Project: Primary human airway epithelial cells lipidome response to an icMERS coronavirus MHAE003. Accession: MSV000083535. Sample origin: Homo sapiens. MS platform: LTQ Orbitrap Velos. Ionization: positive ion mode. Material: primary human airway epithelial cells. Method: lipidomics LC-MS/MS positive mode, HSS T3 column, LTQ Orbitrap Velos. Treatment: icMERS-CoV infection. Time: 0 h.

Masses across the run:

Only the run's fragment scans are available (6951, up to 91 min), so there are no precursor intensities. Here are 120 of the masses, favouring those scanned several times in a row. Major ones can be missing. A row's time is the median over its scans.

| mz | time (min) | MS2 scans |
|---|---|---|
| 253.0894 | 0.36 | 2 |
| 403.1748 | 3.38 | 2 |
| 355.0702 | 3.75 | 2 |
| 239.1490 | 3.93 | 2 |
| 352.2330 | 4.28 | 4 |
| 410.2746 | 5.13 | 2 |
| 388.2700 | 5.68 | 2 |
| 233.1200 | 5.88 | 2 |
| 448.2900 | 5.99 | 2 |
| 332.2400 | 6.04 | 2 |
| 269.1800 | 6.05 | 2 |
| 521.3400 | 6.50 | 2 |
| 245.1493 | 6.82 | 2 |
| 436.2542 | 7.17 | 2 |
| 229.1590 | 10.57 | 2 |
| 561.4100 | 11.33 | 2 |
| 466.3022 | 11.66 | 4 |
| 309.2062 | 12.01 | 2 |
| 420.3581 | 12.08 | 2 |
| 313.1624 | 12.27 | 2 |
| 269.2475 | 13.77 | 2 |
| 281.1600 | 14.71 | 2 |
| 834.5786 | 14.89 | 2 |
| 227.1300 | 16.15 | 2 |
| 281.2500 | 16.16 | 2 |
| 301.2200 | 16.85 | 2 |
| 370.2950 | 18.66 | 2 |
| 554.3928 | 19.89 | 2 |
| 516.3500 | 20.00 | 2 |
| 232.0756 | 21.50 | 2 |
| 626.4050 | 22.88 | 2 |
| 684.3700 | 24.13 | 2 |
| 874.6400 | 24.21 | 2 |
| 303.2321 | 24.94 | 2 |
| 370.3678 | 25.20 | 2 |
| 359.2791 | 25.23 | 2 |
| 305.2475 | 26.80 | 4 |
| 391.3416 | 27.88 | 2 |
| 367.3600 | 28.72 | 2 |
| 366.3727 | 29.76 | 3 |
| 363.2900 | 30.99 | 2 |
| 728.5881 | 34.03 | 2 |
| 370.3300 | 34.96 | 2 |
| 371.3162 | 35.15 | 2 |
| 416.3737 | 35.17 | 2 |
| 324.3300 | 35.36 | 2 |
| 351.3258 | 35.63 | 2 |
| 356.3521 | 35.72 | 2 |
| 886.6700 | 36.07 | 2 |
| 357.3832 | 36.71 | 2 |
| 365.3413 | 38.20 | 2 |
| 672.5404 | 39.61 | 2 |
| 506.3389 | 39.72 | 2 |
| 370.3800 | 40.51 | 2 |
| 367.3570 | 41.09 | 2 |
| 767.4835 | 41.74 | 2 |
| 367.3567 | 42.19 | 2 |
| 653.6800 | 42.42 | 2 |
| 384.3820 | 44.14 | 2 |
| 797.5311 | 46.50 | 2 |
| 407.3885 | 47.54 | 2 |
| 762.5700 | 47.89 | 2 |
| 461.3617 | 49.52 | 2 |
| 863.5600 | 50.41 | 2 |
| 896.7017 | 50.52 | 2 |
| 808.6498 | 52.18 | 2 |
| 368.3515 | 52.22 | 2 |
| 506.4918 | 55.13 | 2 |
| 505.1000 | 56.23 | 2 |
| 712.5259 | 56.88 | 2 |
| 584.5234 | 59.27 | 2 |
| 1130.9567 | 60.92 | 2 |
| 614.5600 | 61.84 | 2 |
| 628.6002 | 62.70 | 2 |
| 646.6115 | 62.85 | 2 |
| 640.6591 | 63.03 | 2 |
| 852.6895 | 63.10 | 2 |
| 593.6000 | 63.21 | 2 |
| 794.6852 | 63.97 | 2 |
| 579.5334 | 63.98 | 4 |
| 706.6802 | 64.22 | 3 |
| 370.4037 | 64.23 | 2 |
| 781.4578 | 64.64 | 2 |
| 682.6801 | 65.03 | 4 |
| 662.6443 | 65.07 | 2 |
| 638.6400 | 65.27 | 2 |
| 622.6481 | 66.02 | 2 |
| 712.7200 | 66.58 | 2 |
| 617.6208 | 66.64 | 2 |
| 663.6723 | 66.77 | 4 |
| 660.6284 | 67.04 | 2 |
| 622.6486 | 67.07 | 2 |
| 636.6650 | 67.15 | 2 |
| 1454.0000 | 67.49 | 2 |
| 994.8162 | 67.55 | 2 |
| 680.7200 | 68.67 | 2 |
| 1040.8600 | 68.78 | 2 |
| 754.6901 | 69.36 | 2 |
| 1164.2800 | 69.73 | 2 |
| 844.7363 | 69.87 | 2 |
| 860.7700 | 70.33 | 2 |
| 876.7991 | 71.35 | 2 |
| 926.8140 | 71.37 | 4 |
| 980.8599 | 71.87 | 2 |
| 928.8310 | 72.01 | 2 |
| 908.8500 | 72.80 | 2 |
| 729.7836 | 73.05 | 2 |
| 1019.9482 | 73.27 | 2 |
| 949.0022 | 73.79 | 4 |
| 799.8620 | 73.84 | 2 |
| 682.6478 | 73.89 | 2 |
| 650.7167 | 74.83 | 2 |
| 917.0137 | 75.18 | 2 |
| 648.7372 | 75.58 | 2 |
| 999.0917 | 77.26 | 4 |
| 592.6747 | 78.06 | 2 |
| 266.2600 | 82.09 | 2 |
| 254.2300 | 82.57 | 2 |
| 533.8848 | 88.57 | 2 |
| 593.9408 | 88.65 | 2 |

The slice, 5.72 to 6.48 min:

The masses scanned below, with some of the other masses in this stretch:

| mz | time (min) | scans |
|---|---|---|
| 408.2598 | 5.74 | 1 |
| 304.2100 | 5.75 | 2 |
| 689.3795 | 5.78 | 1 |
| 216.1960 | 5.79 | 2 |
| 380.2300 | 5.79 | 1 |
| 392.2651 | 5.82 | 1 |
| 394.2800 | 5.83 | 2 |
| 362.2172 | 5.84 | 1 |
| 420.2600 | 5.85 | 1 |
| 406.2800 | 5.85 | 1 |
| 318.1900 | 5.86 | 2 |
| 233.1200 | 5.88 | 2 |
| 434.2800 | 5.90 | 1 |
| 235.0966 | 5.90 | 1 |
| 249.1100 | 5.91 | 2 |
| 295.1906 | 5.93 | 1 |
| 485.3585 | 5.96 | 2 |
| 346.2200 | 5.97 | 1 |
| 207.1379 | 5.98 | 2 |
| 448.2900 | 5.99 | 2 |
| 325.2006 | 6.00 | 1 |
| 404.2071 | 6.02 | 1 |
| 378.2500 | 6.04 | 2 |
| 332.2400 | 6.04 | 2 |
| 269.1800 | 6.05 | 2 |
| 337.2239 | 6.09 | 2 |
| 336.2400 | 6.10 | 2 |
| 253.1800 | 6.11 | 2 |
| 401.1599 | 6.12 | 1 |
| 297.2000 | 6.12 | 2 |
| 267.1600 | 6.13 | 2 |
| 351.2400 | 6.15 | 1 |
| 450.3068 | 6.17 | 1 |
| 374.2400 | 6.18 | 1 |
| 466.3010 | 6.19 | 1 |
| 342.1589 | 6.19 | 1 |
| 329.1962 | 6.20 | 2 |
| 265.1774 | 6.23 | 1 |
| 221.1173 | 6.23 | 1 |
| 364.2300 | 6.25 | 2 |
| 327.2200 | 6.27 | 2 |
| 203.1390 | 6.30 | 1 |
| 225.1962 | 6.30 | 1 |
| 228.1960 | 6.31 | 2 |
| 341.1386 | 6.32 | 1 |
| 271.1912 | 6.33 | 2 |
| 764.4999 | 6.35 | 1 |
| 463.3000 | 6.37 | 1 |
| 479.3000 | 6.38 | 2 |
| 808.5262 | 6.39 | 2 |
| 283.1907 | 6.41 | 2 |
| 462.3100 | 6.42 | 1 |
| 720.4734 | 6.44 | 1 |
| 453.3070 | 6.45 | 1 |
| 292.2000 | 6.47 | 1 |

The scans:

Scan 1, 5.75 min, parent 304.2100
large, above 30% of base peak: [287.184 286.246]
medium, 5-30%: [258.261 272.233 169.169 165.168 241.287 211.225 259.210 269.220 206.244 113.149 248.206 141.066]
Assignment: Losses from the precursor: NH3 to 287.184.

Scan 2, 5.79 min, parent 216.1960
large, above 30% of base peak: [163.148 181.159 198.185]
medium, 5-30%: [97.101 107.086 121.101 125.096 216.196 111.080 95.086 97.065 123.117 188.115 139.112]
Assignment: Level 3: related to the [M+H]+ ion of 3-hydroxylauric acid, CCCCCCCCCC(O)CC(=O)O, with +HN -O (-0.9840 Da). So [M+H]+ of C12H25NO2. Reads as O replaced by NH (such as acid to amide). The scaffold is a hypothesis.
Assigned peaks: 95.086 = C7H11+; 97.065 = C6H9O+; 97.101 = C7H13+; 107.086 = C8H11+; 111.080 = C7H11O+; 121.101 = C9H13+; 123.117 = C9H15+; 139.112 = C9H15O+; 163.148 = C12H19+; 181.159 = C12H21O+; 198.185 = C12H24NO+; 216.196 = C12H26NO2+ precursor

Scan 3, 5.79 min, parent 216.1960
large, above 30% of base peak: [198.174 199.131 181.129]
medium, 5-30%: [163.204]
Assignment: The ion is C12H26NO2+. A better scan would help confirm this. Some main peaks are unassigned, so the spectrum may be mixed.

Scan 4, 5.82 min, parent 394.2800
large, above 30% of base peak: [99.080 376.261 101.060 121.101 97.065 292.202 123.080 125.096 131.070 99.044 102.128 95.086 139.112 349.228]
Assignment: Fragments with one fitting formula: 121.101 C9H13+, 102.128 C6H16N+, 95.086 C7H11+.

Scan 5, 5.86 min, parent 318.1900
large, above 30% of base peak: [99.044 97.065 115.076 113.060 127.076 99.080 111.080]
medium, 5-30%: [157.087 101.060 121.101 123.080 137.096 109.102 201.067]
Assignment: Likely formula C15H24O6 ([M+NH4]+, ion C15H28NO6+). Confidence 0.84.
Assigned peaks: 97.065 = C6H9O+; 99.044 = C5H7O2+; 99.080 = C6H11O+; 101.060 = C5H9O2+; 109.102 = C8H13+; 111.080 = C7H11O+; 113.060 = C6H9O2+; 115.076 = C6H11O2+; 121.101 = C9H13+; 123.080 = C8H11O+; 127.076 = C7H11O2+; 137.096 = C9H13O+; 157.087 = C8H13O3+

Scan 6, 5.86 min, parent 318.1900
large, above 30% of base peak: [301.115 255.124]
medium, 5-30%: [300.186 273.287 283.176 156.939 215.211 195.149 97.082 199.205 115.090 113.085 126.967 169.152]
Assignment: The ion is C15H28NO6+. A better scan would help confirm this. Some main peaks are unassigned, so the spectrum may be mixed.

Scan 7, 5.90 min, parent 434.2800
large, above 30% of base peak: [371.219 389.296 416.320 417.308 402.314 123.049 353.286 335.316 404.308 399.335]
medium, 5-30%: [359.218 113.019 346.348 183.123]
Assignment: Ion formula probably C27H36N3O2+. Some main peaks are unassigned, so the spectrum may be mixed.

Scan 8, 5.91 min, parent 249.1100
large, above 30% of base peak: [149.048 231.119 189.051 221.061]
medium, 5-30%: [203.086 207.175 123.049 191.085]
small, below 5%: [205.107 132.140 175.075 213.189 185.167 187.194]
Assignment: The ion is C14H17O4+. A better scan would help confirm this. Some main peaks are unassigned, so the spectrum may be mixed.

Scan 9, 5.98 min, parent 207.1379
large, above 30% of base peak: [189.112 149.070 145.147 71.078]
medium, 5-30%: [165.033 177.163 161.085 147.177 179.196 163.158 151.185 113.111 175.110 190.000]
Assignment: The ion is C13H19O2+. A better scan would help confirm this. Some main peaks are unassigned, so the spectrum may be mixed.

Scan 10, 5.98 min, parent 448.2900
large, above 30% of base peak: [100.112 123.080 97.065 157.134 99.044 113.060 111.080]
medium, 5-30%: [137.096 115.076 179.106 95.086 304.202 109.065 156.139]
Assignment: Ion formula probably C22H42NO8+. Confidence 0.79.
Assigned peaks: 95.086 = C7H11+; 97.065 = C6H9O+; 99.044 = C5H7O2+; 100.112 = C6H14N+; 109.065 = C7H9O+; 111.080 = C7H11O+; 113.060 = C6H9O2+; 115.076 = C6H11O2+; 123.080 = C8H11O+; 137.096 = C9H13O+; 156.139 = C9H18NO+; 179.106 = C11H15O2+; 304.202 = C19H28O3+•

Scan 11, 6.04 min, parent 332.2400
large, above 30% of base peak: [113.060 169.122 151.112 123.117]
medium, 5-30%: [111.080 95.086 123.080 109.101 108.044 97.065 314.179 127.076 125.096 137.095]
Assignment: Fragments with one fitting formula: 127.076 C7H11O2+, 125.096 C8H13O+, 123.117 C9H15+, 109.101 C8H13+, 95.086 C7H11+.

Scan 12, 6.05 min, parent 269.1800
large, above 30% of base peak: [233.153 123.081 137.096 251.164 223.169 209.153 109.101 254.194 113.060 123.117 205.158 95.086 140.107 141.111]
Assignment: No annotation.

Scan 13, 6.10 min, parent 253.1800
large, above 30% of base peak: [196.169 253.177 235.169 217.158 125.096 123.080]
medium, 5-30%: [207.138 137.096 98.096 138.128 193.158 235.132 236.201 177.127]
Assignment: Likely formula C15H24O3 ([M+H]+, ion C15H25O3+). Confidence 0.84.
Assigned peaks: 123.080 = C8H11O+; 125.096 = C8H13O+; 137.096 = C9H13O+; 177.127 = C12H17O+; 193.158 = C13H21O+; 207.138 = C13H19O2+; 217.158 = C15H21O+; 235.169 = C15H23O2+; 253.177 = C15H25O3+ precursor

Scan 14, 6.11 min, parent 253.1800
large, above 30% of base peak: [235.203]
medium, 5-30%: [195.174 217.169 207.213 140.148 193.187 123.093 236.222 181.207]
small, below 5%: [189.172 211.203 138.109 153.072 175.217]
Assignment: The ion is C15H25O3+. A better scan would help confirm this. Some main peaks are unassigned, so the spectrum may be mixed.

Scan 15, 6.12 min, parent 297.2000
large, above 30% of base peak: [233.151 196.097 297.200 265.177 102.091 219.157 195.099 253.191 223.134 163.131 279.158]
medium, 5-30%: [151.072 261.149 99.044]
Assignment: Not annotated.

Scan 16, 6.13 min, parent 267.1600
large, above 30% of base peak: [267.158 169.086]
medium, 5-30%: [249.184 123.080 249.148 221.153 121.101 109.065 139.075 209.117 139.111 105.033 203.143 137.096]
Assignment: Likely formula C15H22O4 ([M+H]+, ion C15H23O4+). Confidence 0.86.
Assigned peaks: 105.033 = C7H5O+; 109.065 = C7H9O+; 121.101 = C9H13+; 123.080 = C8H11O+; 137.096 = C9H13O+; 139.075 = C8H11O2+; 139.111 = C9H15O+; 169.086 = C9H13O3+; 203.143 = C14H19O+; 209.117 = C12H17O3+; 221.153 = C14H21O2+; 249.148 = C15H21O3+; 267.158 = C15H23O4+ precursor

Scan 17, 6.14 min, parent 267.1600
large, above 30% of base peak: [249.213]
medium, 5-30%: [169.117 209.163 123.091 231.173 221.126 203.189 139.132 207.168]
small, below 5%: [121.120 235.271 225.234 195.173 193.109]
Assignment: The ion is C15H23O4+. A better scan would help confirm this. Some main peaks are unassigned, so the spectrum may be mixed.

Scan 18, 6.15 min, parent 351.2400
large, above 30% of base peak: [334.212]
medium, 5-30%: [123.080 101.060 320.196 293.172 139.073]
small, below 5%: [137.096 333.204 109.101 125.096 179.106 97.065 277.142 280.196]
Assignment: Losses from the precursor: NH3 to 334.212. Candidate ion formulas, none certain: C18H31N4O3+ 0.83; C21H32N2NaO+ 0.09. The first would be C18H30N4O3 as [M+H]+. Assuming C18H31N4O3+: fragment formulas: 334.212 C18H28N3O3+, 320.196 C17H26N3O3+, 137.096 C9H13O+, 125.096 C8H13O+, 123.080 C8H11O+, 109.101 C8H13+, 101.060 C5H9O2+.

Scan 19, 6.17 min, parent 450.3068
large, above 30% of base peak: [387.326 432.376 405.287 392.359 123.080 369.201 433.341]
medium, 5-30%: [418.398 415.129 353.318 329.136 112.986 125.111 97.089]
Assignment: Losses from the precursor: CH3NO to 405.287.

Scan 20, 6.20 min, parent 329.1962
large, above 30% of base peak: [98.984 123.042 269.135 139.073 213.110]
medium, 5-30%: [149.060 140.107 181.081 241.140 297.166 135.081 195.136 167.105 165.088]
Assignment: Fragments with one fitting formula: 135.081 C9H11O+.

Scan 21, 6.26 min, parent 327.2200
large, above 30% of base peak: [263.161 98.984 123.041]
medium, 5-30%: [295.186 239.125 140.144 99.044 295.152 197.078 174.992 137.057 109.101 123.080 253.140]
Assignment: Fragments with one fitting formula: 140.144 C9H18N+, 109.101 C8H13+.

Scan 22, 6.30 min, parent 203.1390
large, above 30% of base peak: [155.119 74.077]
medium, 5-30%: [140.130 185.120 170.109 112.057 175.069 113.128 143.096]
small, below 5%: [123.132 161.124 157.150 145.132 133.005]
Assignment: Ion formula probably C9H19N2O3+. Some main peaks are unassigned, so the spectrum may be mixed.

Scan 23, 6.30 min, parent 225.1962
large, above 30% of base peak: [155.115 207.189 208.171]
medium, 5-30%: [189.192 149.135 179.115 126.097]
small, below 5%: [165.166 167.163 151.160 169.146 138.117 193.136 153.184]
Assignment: Ion formula probably C13H25N2O+. Some main peaks are unassigned, so the spectrum may be mixed.

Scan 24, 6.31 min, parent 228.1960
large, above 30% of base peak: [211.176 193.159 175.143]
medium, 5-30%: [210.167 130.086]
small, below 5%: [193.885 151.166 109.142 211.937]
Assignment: Ion formula probably C13H26NO2+. Some main peaks are unassigned, so the spectrum may be mixed.

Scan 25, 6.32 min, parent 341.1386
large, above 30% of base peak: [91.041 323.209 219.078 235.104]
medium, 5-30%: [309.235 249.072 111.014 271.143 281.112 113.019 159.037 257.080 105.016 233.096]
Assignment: Ion formula probably C20H21O5+. A better scan would help confirm this. Some main peaks are unassigned, so the spectrum may be mixed.

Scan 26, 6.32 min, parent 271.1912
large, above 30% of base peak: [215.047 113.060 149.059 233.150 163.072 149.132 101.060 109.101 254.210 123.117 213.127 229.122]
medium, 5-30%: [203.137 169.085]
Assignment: Fragments with one fitting formula: 149.132 C11H17+, 123.117 C9H15+, 109.101 C8H13+.

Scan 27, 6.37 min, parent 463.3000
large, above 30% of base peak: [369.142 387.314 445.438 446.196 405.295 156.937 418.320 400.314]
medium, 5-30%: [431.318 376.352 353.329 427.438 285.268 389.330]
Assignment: No confident match or formula.

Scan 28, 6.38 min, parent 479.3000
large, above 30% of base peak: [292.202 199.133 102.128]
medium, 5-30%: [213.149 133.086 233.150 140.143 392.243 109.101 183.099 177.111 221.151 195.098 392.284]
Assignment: Fragments with one fitting formula: 140.143 C9H18N+, 109.101 C8H13+, 102.128 C6H16N+.

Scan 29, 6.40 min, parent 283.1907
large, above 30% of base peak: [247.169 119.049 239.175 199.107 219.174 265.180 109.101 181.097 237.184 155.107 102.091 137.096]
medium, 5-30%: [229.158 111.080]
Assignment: Ion formula probably C16H27O4+. Confidence 0.90.
Assigned peaks: 109.101 = C8H13+; 111.080 = C7H11O+; 119.049 = C8H7O+; 137.096 = C9H13O+; 155.107 = C9H15O2+; 219.174 = C15H23O+; 229.158 = C16H21O+; 237.184 = C15H25O2+; 247.169 = C16H23O2+; 265.180 = C16H25O3+

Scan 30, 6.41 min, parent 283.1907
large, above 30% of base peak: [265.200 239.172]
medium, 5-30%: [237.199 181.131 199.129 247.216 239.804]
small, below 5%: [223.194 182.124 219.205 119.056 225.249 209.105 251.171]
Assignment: Ion formula probably C16H27O4+. A better scan would help confirm this. Some main peaks are unassigned, so the spectrum may be mixed.

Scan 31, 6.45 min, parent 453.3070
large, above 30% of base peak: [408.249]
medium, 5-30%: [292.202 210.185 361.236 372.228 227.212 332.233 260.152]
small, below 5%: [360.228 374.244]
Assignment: Losses from the precursor: C2H7N to 408.249. Candidate ion formulas, none certain: C23H41N4O5+ 0.15.

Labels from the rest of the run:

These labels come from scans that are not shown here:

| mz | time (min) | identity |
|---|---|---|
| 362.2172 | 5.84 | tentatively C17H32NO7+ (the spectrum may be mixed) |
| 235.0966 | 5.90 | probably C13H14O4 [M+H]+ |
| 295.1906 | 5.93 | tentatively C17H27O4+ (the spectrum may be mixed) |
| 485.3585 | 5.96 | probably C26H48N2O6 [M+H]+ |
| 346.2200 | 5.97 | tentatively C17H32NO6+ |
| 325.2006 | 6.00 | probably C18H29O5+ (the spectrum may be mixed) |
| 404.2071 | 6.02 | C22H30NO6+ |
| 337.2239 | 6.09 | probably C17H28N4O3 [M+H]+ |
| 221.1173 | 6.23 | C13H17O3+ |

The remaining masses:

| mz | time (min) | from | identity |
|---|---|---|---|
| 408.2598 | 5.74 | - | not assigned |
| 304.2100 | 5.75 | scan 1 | not assigned |
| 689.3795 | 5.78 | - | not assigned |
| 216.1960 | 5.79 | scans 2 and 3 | probably C12H25NO2 [M+H]+ |
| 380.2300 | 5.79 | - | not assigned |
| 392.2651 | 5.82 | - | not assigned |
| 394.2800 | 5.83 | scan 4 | not assigned |
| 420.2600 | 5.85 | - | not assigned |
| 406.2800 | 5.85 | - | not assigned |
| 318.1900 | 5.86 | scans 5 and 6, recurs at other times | probably C15H24O6 [M+NH4]+ (perhaps background, or a peak's tail) |
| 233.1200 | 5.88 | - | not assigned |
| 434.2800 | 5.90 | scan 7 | tentatively C27H36N3O2+ (the spectrum may be mixed) |
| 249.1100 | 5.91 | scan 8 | probably C14H17O4+ (the spectrum may be mixed) |
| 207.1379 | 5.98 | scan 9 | probably C13H19O2+ (the spectrum may be mixed) |
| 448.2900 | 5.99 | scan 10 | tentatively C22H42NO8+ |
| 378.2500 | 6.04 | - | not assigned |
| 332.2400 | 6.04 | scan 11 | not assigned |
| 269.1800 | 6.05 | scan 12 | not assigned |
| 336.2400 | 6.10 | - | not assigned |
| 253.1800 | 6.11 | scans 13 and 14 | probably C15H24O3 [M+H]+ |
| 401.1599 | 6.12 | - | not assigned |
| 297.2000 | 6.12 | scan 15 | not assigned |
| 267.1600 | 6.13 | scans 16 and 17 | probably C15H22O4 [M+H]+ |
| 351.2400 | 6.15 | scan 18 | not assigned |
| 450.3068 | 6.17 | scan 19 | not assigned |
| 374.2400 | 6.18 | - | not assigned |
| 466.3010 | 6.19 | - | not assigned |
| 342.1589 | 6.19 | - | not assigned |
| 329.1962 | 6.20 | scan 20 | not assigned |
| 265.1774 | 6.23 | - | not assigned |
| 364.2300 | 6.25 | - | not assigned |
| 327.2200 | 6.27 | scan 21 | not assigned |
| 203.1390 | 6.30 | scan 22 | tentatively C9H19N2O3+ (the spectrum may be mixed) |
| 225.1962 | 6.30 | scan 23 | tentatively C13H25N2O+ (the spectrum may be mixed) |
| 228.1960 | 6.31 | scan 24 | tentatively C13H26NO2+ (the spectrum may be mixed) |
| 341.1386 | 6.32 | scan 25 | tentatively C20H21O5+ (the spectrum may be mixed) |
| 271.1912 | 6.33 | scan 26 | not assigned |
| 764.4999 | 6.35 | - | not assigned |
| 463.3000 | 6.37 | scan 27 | not assigned |
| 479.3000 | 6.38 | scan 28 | not assigned |
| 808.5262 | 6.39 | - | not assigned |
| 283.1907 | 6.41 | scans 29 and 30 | tentatively C16H27O4+ |
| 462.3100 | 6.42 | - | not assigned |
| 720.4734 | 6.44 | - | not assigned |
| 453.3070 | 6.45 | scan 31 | not assigned |
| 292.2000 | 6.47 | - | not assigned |